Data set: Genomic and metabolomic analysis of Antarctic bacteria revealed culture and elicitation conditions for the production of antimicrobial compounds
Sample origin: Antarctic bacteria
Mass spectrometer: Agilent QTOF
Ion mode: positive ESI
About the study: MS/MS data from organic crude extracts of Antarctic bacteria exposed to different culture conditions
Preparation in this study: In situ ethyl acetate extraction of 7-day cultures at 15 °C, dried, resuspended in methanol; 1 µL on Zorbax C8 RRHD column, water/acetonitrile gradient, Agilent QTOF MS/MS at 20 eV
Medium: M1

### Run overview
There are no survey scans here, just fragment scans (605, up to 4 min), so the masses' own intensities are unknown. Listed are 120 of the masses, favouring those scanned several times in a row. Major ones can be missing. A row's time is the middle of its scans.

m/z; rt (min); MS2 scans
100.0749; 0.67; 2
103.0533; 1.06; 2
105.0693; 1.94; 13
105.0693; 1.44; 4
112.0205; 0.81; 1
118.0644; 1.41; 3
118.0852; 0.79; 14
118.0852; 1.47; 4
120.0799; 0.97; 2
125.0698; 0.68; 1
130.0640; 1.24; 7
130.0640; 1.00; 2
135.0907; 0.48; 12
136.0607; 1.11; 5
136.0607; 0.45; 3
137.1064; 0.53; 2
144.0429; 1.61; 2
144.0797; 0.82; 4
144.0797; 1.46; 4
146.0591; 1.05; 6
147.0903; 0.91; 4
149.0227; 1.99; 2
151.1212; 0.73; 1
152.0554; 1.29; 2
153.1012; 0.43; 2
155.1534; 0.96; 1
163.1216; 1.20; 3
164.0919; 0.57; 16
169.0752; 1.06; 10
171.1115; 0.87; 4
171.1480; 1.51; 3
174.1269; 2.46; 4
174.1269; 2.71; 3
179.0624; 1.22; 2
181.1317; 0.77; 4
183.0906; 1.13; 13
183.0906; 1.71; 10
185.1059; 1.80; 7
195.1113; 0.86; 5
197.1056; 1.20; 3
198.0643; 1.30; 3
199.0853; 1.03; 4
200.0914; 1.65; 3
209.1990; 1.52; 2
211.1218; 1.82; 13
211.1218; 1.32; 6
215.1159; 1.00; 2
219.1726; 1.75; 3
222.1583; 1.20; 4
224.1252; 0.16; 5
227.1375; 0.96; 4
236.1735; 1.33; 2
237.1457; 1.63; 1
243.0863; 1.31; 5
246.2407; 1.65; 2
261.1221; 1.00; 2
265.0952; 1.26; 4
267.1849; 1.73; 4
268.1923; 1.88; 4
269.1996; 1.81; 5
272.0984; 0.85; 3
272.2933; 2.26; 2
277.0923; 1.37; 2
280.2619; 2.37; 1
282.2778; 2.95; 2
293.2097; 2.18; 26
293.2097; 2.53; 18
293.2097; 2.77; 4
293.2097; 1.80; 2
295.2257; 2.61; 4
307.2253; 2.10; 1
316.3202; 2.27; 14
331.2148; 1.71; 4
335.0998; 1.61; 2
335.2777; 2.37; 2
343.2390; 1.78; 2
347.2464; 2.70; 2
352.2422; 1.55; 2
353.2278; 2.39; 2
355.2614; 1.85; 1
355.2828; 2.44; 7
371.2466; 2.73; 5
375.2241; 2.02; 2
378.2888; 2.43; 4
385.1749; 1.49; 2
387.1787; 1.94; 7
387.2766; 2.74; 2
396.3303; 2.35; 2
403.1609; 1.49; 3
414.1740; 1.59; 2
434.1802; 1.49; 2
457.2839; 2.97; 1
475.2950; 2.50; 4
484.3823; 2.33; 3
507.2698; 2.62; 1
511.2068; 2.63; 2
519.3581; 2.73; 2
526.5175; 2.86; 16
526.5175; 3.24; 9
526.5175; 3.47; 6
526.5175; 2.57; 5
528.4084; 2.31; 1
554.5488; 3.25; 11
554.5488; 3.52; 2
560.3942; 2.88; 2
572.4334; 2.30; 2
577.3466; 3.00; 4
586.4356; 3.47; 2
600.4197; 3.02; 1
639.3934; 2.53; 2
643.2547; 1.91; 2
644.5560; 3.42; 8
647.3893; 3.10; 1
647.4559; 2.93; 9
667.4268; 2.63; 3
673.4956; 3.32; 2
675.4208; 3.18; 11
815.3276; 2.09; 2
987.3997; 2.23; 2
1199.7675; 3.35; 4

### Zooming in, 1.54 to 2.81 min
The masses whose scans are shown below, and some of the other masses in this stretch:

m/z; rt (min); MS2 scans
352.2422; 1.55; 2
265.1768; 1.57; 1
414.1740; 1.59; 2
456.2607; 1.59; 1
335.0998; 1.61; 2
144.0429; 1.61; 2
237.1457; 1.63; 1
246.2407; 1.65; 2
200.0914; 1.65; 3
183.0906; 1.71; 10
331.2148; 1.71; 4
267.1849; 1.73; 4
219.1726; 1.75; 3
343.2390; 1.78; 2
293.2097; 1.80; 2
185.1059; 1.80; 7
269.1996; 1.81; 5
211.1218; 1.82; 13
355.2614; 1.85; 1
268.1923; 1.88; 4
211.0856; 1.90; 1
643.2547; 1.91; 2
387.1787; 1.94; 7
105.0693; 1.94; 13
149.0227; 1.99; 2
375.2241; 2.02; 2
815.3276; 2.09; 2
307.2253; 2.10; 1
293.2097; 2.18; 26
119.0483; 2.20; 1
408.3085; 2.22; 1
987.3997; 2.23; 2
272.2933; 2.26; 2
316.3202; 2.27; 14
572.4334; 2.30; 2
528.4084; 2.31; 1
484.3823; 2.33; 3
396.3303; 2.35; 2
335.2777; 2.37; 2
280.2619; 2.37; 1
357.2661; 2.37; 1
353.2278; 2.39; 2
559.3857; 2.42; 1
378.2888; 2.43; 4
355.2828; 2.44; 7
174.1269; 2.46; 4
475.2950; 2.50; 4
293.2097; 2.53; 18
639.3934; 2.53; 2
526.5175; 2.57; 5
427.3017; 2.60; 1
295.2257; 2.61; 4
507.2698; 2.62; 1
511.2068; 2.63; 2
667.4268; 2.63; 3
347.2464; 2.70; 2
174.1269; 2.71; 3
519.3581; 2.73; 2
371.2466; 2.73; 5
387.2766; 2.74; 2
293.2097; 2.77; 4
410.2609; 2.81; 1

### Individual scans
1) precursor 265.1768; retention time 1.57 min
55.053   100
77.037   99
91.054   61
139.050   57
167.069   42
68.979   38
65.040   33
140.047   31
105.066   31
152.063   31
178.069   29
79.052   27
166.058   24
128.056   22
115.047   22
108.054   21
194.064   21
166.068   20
Best ion formula, uncertain: C16H25O3+. This scan alone may not settle the call. Much of the strong signal is not assigned to this ion.

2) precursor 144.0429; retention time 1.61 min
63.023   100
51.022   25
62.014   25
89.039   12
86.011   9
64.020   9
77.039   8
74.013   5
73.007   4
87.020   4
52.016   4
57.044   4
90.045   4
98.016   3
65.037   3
Ion formula C9H6NO+; adduct and structure open.
Peak formulas, by exact mass:
  51.022 C4H3+ (loss of C5H3NO)
  63.023 C5H3+ (loss of C4H3NO)
  77.039 C6H5+ (loss of C3HNO)
  89.039 C7H5+ (loss of C2HNO)

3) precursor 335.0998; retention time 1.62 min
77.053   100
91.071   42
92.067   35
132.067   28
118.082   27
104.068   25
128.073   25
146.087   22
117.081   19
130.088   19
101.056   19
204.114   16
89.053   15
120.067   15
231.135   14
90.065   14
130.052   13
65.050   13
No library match. No confident formula.

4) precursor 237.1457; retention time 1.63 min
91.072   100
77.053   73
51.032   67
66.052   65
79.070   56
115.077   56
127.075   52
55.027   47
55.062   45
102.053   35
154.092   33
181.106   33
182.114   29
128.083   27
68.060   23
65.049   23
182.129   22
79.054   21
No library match. No confident formula. Small ions: 115.077 C6H11O2+.

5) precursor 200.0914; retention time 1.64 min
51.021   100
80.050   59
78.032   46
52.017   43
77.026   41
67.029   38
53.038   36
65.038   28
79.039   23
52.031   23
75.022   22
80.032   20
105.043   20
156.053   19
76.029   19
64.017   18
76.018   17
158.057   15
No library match. Ranked ion formulas (unconfirmed): C9H14NO4+, score 0.62. Assuming C9H14NO4+: fragments: 80.050 C5H6N+, 79.039 C2H7O3+, 78.032 C5H4N+, 65.038 C5H5+, 64.017 C4H2N+, 53.038 C4H5+, 52.017 C3H2N+, 51.021 C4H3+.

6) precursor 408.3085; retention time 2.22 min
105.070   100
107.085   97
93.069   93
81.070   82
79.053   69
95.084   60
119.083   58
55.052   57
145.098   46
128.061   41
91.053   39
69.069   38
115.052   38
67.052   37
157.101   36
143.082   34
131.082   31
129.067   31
Ion formula C24H42NO4+; adduct and structure open. This scan alone may not settle the call.
Peak formulas, by exact mass:
  67.052 C5H7+
  69.069 C5H9+
  79.053 C6H7+
  81.070 C6H9+
  91.053 C7H7+
  93.069 C7H9+
  95.084 C7H11+
  105.070 C8H9+
  107.085 C8H11+
  157.101 C12H13+

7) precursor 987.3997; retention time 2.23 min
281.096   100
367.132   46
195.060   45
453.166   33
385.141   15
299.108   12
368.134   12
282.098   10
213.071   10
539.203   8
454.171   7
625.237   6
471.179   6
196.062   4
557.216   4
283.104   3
C44H68NaO23+; most likely C44H68O23 as [M+Na]+. No structure assigned. Likely class: Carboxylic acids and derivatives.
Structure candidates for C44H68O23 [M+Na]+, most likely first:
  CC(O)CC(=O)OC(C)CC(=O)OC(C)CC(=O)OC(C)CC(=O)OC(C)CC(=O)OC(C)CC(=O)OC(C)CC(=O)OC(C)CC(=O)OC(C)CC(=O)OC(C)CC(=O)OC(C)CC(=O)O (in silico) 0.22
  none of these 0.78
Peak formulas, by exact mass:
  195.060 C8H12NaO4+
  625.237 C26H41O17+

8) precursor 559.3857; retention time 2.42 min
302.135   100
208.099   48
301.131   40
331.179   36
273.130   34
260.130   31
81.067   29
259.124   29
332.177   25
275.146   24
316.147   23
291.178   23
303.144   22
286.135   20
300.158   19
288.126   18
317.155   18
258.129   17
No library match. No confident formula.

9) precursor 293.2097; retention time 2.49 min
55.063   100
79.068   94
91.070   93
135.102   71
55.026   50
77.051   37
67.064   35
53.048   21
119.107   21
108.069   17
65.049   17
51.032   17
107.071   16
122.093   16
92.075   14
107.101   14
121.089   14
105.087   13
Ion formula C18H29O3+; adduct and structure open. This scan alone may not settle the call. Much of the strong signal is not assigned to this ion.

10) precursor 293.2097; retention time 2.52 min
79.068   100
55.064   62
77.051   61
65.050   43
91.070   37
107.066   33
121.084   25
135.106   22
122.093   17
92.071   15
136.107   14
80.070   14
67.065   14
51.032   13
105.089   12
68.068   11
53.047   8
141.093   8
Ion formula C18H29O3+; adduct and structure open. This scan alone may not settle the call. Much of the strong signal is not assigned to this ion.

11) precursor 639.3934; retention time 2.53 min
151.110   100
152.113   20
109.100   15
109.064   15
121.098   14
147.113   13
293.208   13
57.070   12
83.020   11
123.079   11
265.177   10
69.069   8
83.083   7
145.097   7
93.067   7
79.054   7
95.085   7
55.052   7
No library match. No confident formula. Small ions: 79.054 C6H7+, 69.069 C5H9+, 57.070 C4H9+.

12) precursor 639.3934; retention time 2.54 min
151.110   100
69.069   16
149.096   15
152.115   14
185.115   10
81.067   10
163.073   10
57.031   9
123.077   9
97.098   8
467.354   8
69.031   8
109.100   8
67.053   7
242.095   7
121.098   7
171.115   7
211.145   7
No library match. No confident formula. Small ions: 69.069 C5H9+.

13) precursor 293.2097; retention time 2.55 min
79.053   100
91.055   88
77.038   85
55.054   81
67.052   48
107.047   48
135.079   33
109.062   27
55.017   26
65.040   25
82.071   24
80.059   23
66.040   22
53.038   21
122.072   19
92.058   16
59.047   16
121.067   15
C18H29O3+; most likely C18H28O3 as [M+H]+. No structure assigned.
Peak formulas, by exact mass:
  53.038 C4H5+
  55.017 C3H3O+
  55.054 C4H7+
  65.040 C5H5+
  77.038 C6H5+
  79.053 C6H7+
  91.055 C7H7+
  107.047 C7H7O+
  135.079 C9H11O+

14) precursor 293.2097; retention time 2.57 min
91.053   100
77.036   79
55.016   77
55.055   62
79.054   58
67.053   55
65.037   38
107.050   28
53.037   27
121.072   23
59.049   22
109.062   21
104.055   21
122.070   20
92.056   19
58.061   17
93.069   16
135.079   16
C18H29O3+; most likely C18H28O3 as [M+H]+. No structure assigned.
Peak formulas, by exact mass:
  53.037 C4H5+
  55.016 C3H3O+
  55.055 C4H7+
  59.049 C3H7O+
  65.037 C5H5+
  67.053 C5H7+
  79.054 C6H7+
  91.053 C7H7+
  93.069 C7H9+
  107.050 C7H7O+
  135.079 C9H11O+

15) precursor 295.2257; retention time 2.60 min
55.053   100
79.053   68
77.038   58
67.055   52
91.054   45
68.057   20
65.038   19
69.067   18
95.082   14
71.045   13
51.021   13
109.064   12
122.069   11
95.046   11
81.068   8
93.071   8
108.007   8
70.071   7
C18H31O3+; most likely C18H30O3 as [M+H]+. No structure assigned.
Peak formulas, by exact mass:
  51.021 C4H3+
  55.053 C4H7+
  65.038 C5H5+
  67.055 C5H7+
  77.038 C6H5+
  79.053 C6H7+
  81.068 C6H9+
  91.054 C7H7+
  93.071 C7H9+
  109.064 C7H9O+

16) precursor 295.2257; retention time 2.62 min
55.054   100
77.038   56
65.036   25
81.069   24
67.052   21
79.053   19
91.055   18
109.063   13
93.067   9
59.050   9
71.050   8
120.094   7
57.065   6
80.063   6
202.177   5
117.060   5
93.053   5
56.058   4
C18H31O3+; most likely C18H30O3 as [M+H]+. No structure assigned.
Peak formulas, by exact mass:
  55.054 C4H7+
  59.050 C3H7O+
  71.050 C4H7O+
  77.038 C6H5+
  79.053 C6H7+
  81.069 C6H9+
  91.055 C7H7+
  93.053 C3H9O3+
  109.063 C7H9O+

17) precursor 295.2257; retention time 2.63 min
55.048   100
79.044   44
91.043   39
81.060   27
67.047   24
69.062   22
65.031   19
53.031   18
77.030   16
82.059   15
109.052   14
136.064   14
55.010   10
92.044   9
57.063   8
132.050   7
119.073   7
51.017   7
Ion formula C18H31O3+; adduct and structure open. This scan alone may not settle the call. Much of the strong signal is not assigned to this ion.

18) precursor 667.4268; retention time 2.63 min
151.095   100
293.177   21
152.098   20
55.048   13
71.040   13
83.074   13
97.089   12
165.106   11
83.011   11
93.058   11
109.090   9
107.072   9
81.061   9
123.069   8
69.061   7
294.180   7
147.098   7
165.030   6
Best ion formula, uncertain: C34H59N4O9+. This ion alone may not settle the call.
Peak formulas, by exact mass:
  165.030 C7H5N2O3+

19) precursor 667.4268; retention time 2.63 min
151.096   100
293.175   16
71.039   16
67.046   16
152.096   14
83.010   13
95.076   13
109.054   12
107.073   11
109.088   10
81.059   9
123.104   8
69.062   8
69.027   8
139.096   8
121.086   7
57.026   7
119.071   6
Best ion formula, uncertain: C34H59N4O9+. This ion alone may not settle the call.
Peak formulas, by exact mass:
  119.071 C5H11O3+
  121.086 C5H13O3+
  139.096 C6H11N4+

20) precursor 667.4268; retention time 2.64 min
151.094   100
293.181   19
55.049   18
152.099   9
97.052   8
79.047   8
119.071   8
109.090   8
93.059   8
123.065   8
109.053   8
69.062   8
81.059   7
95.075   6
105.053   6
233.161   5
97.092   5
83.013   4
Best ion formula, uncertain: C34H59N4O9+. This ion alone may not settle the call.
Peak formulas, by exact mass:
  83.013 C4H3O2+
  119.071 C5H11O3+
  233.161 C9H21N4O3+
  293.181 C11H25N4O5+

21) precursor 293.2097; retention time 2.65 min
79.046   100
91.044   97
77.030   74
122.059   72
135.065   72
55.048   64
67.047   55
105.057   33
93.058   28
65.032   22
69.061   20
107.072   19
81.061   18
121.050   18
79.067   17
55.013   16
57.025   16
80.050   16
Ion formula C18H29O3+; adduct and structure open. This scan alone may not settle the call. Much of the strong signal is not assigned to this ion.

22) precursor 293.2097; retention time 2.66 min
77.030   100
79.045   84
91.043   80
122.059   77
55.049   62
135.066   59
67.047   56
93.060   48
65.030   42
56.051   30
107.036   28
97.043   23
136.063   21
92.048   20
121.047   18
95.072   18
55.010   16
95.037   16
Ion formula C18H29O3+; adduct and structure open. This scan alone may not settle the call. Much of the strong signal is not assigned to this ion.

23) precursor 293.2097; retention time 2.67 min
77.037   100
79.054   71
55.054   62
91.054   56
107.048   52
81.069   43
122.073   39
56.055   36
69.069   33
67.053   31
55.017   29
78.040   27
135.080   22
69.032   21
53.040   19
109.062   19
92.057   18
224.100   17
C18H29O3+; most likely C18H28O3 as [M+H]+. No structure assigned.
Peak formulas, by exact mass:
  55.017 C3H3O+
  55.054 C4H7+
  67.053 C5H7+
  69.032 C4H5O+
  69.069 C5H9+
  77.037 C6H5+
  79.054 C6H7+
  81.069 C6H9+
  91.054 C7H7+
  107.048 C7H7O+
  135.080 C9H11O+

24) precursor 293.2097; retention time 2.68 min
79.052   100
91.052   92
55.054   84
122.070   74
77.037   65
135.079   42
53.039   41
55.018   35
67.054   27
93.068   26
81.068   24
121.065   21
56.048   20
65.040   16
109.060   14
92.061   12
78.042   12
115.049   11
C18H29O3+; most likely C18H28O3 as [M+H]+. No structure assigned.
Peak formulas, by exact mass:
  53.039 C4H5+
  55.018 C3H3O+
  55.054 C4H7+
  65.040 C5H5+
  67.054 C5H7+
  77.037 C6H5+
  79.052 C6H7+
  121.065 C8H9O+
  135.079 C9H11O+

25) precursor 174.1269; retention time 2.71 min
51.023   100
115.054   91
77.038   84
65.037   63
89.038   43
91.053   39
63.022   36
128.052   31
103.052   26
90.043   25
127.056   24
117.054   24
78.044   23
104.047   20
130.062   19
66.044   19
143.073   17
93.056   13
[M+H]+ of C12H15N; best candidate, uncertain: 2,2,4-Trimethyl-1,2-dihydroquinoline, CC1=CC(C)(C)Nc2ccccc21.
Structure candidates for C12H15N [M+H]+, most likely first:
  2,2,4-Trimethyl-1,2-dihydroquinoline, CC1=CC(C)(C)Nc2ccccc21 0.56
  none of these 0.44
Peak formulas, by exact mass:
  51.023 C4H3+
  63.022 C5H3+
  65.037 C5H5+
  77.038 C6H5+ (loss of C6H11N)
  89.038 C7H5+ (loss of C5H11N)
  91.053 C7H7+ (loss of C5H9N)
  115.054 C9H7+ (loss of C3H9N)

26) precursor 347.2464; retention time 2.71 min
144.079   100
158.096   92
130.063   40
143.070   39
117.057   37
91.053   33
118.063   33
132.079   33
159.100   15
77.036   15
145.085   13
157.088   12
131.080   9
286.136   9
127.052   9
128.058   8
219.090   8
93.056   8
Best ion formula, uncertain: C24H31N2+.
Structure candidates for C24H30N2 [M+H]+, most likely first:
  CC1=CC(C)(C)Nc2ccc(C3(C)CC(C)(C)Nc4ccccc43)cc21 0.16
  none of these 0.84
Peak formulas, by exact mass:
  91.053 C7H7+
  127.052 C10H7+
  130.063 C9H8N+
  132.079 C9H10N+
  158.096 C11H12N+
  219.090 C15H11N2+

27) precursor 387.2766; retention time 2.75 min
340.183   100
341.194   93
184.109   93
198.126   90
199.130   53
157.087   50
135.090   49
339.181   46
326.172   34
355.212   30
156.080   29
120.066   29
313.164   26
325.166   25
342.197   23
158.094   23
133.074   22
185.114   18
Best ion formula, uncertain: C27H35N2+. Much of the strong signal is not assigned to this ion.

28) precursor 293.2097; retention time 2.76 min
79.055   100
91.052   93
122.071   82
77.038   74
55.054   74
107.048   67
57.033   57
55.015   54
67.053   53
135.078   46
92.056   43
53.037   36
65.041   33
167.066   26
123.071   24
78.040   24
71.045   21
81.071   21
C18H29O3+; most likely C18H28O3 as [M+H]+. No structure assigned.
Peak formulas, by exact mass:
  53.037 C4H5+
  55.054 C4H7+
  57.033 C3H5O+
  67.053 C5H7+
  77.038 C6H5+
  79.055 C6H7+
  107.048 C7H7O+

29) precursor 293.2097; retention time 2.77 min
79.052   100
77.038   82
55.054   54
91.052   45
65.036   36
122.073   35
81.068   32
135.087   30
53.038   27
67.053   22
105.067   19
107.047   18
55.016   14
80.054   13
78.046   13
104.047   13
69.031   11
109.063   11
Ion formula C18H29O3+; adduct and structure open. This scan alone may not settle the call. Much of the strong signal is not assigned to this ion.

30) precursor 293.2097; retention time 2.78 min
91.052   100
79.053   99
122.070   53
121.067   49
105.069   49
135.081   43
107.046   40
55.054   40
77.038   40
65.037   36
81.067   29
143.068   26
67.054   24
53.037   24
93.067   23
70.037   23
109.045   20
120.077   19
C18H29O3+; most likely C18H28O3 as [M+H]+. No structure assigned.
Peak formulas, by exact mass:
  53.037 C4H5+
  55.054 C4H7+
  67.054 C5H7+
  77.038 C6H5+
  79.053 C6H7+
  91.052 C7H7+
  105.069 C8H9+
  135.081 C9H11O+

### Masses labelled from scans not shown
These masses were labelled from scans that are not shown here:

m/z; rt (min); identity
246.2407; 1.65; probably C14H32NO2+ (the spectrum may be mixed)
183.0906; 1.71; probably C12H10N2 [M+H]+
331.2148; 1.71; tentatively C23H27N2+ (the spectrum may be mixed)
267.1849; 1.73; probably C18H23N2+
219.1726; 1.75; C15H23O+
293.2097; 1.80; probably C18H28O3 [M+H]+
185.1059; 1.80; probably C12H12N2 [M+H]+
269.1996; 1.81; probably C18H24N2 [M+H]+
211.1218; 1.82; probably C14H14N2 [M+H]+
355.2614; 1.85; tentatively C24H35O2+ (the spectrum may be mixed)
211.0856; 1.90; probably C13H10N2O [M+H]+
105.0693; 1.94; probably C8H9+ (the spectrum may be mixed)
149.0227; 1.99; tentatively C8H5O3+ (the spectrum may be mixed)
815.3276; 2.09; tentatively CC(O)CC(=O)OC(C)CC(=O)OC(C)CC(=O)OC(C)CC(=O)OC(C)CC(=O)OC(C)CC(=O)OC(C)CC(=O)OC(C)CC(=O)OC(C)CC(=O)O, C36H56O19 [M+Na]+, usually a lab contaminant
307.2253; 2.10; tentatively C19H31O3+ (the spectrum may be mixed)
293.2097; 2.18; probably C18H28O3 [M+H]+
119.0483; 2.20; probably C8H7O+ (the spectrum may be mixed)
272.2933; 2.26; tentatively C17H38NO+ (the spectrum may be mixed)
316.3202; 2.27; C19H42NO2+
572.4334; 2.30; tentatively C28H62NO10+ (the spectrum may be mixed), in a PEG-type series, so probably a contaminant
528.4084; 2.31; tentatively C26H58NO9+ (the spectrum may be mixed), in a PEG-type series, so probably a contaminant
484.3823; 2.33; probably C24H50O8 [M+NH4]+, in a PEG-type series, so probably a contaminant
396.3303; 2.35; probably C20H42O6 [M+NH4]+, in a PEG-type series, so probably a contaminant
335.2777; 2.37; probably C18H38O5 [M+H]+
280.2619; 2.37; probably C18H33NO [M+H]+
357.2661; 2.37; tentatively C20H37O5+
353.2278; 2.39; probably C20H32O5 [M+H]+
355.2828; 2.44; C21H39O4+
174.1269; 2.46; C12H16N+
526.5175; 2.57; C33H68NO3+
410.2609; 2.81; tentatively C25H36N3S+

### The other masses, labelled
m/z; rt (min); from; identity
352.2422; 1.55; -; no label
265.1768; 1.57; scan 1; tentatively C16H25O3+ (the spectrum may be mixed)
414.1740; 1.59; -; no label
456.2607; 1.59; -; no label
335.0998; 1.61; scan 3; no label
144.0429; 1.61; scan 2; C9H6NO+
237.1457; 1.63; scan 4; no label
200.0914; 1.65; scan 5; no label
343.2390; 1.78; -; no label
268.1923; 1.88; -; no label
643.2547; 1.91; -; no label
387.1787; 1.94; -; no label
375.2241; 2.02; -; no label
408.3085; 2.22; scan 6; probably C24H42NO4+
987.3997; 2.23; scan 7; probably C44H68O23 [M+Na]+
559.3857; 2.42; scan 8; no label
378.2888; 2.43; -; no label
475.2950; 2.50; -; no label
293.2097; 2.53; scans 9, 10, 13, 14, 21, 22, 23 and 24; probably C18H28O3 [M+H]+
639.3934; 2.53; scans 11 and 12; no label
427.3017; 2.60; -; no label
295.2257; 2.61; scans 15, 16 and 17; probably C18H30O3 [M+H]+
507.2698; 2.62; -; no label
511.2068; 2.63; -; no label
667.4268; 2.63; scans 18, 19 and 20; tentatively C34H59N4O9+
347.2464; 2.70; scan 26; tentatively C24H31N2+
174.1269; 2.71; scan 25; tentatively 2,2,4-Trimethyl-1,2-dihydroquinoline, C12H15N [M+H]+, usually a lab contaminant
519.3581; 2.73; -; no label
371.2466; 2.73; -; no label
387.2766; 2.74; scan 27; tentatively C27H35N2+ (the spectrum may be mixed)
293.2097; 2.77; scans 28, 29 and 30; probably C18H28O3 [M+H]+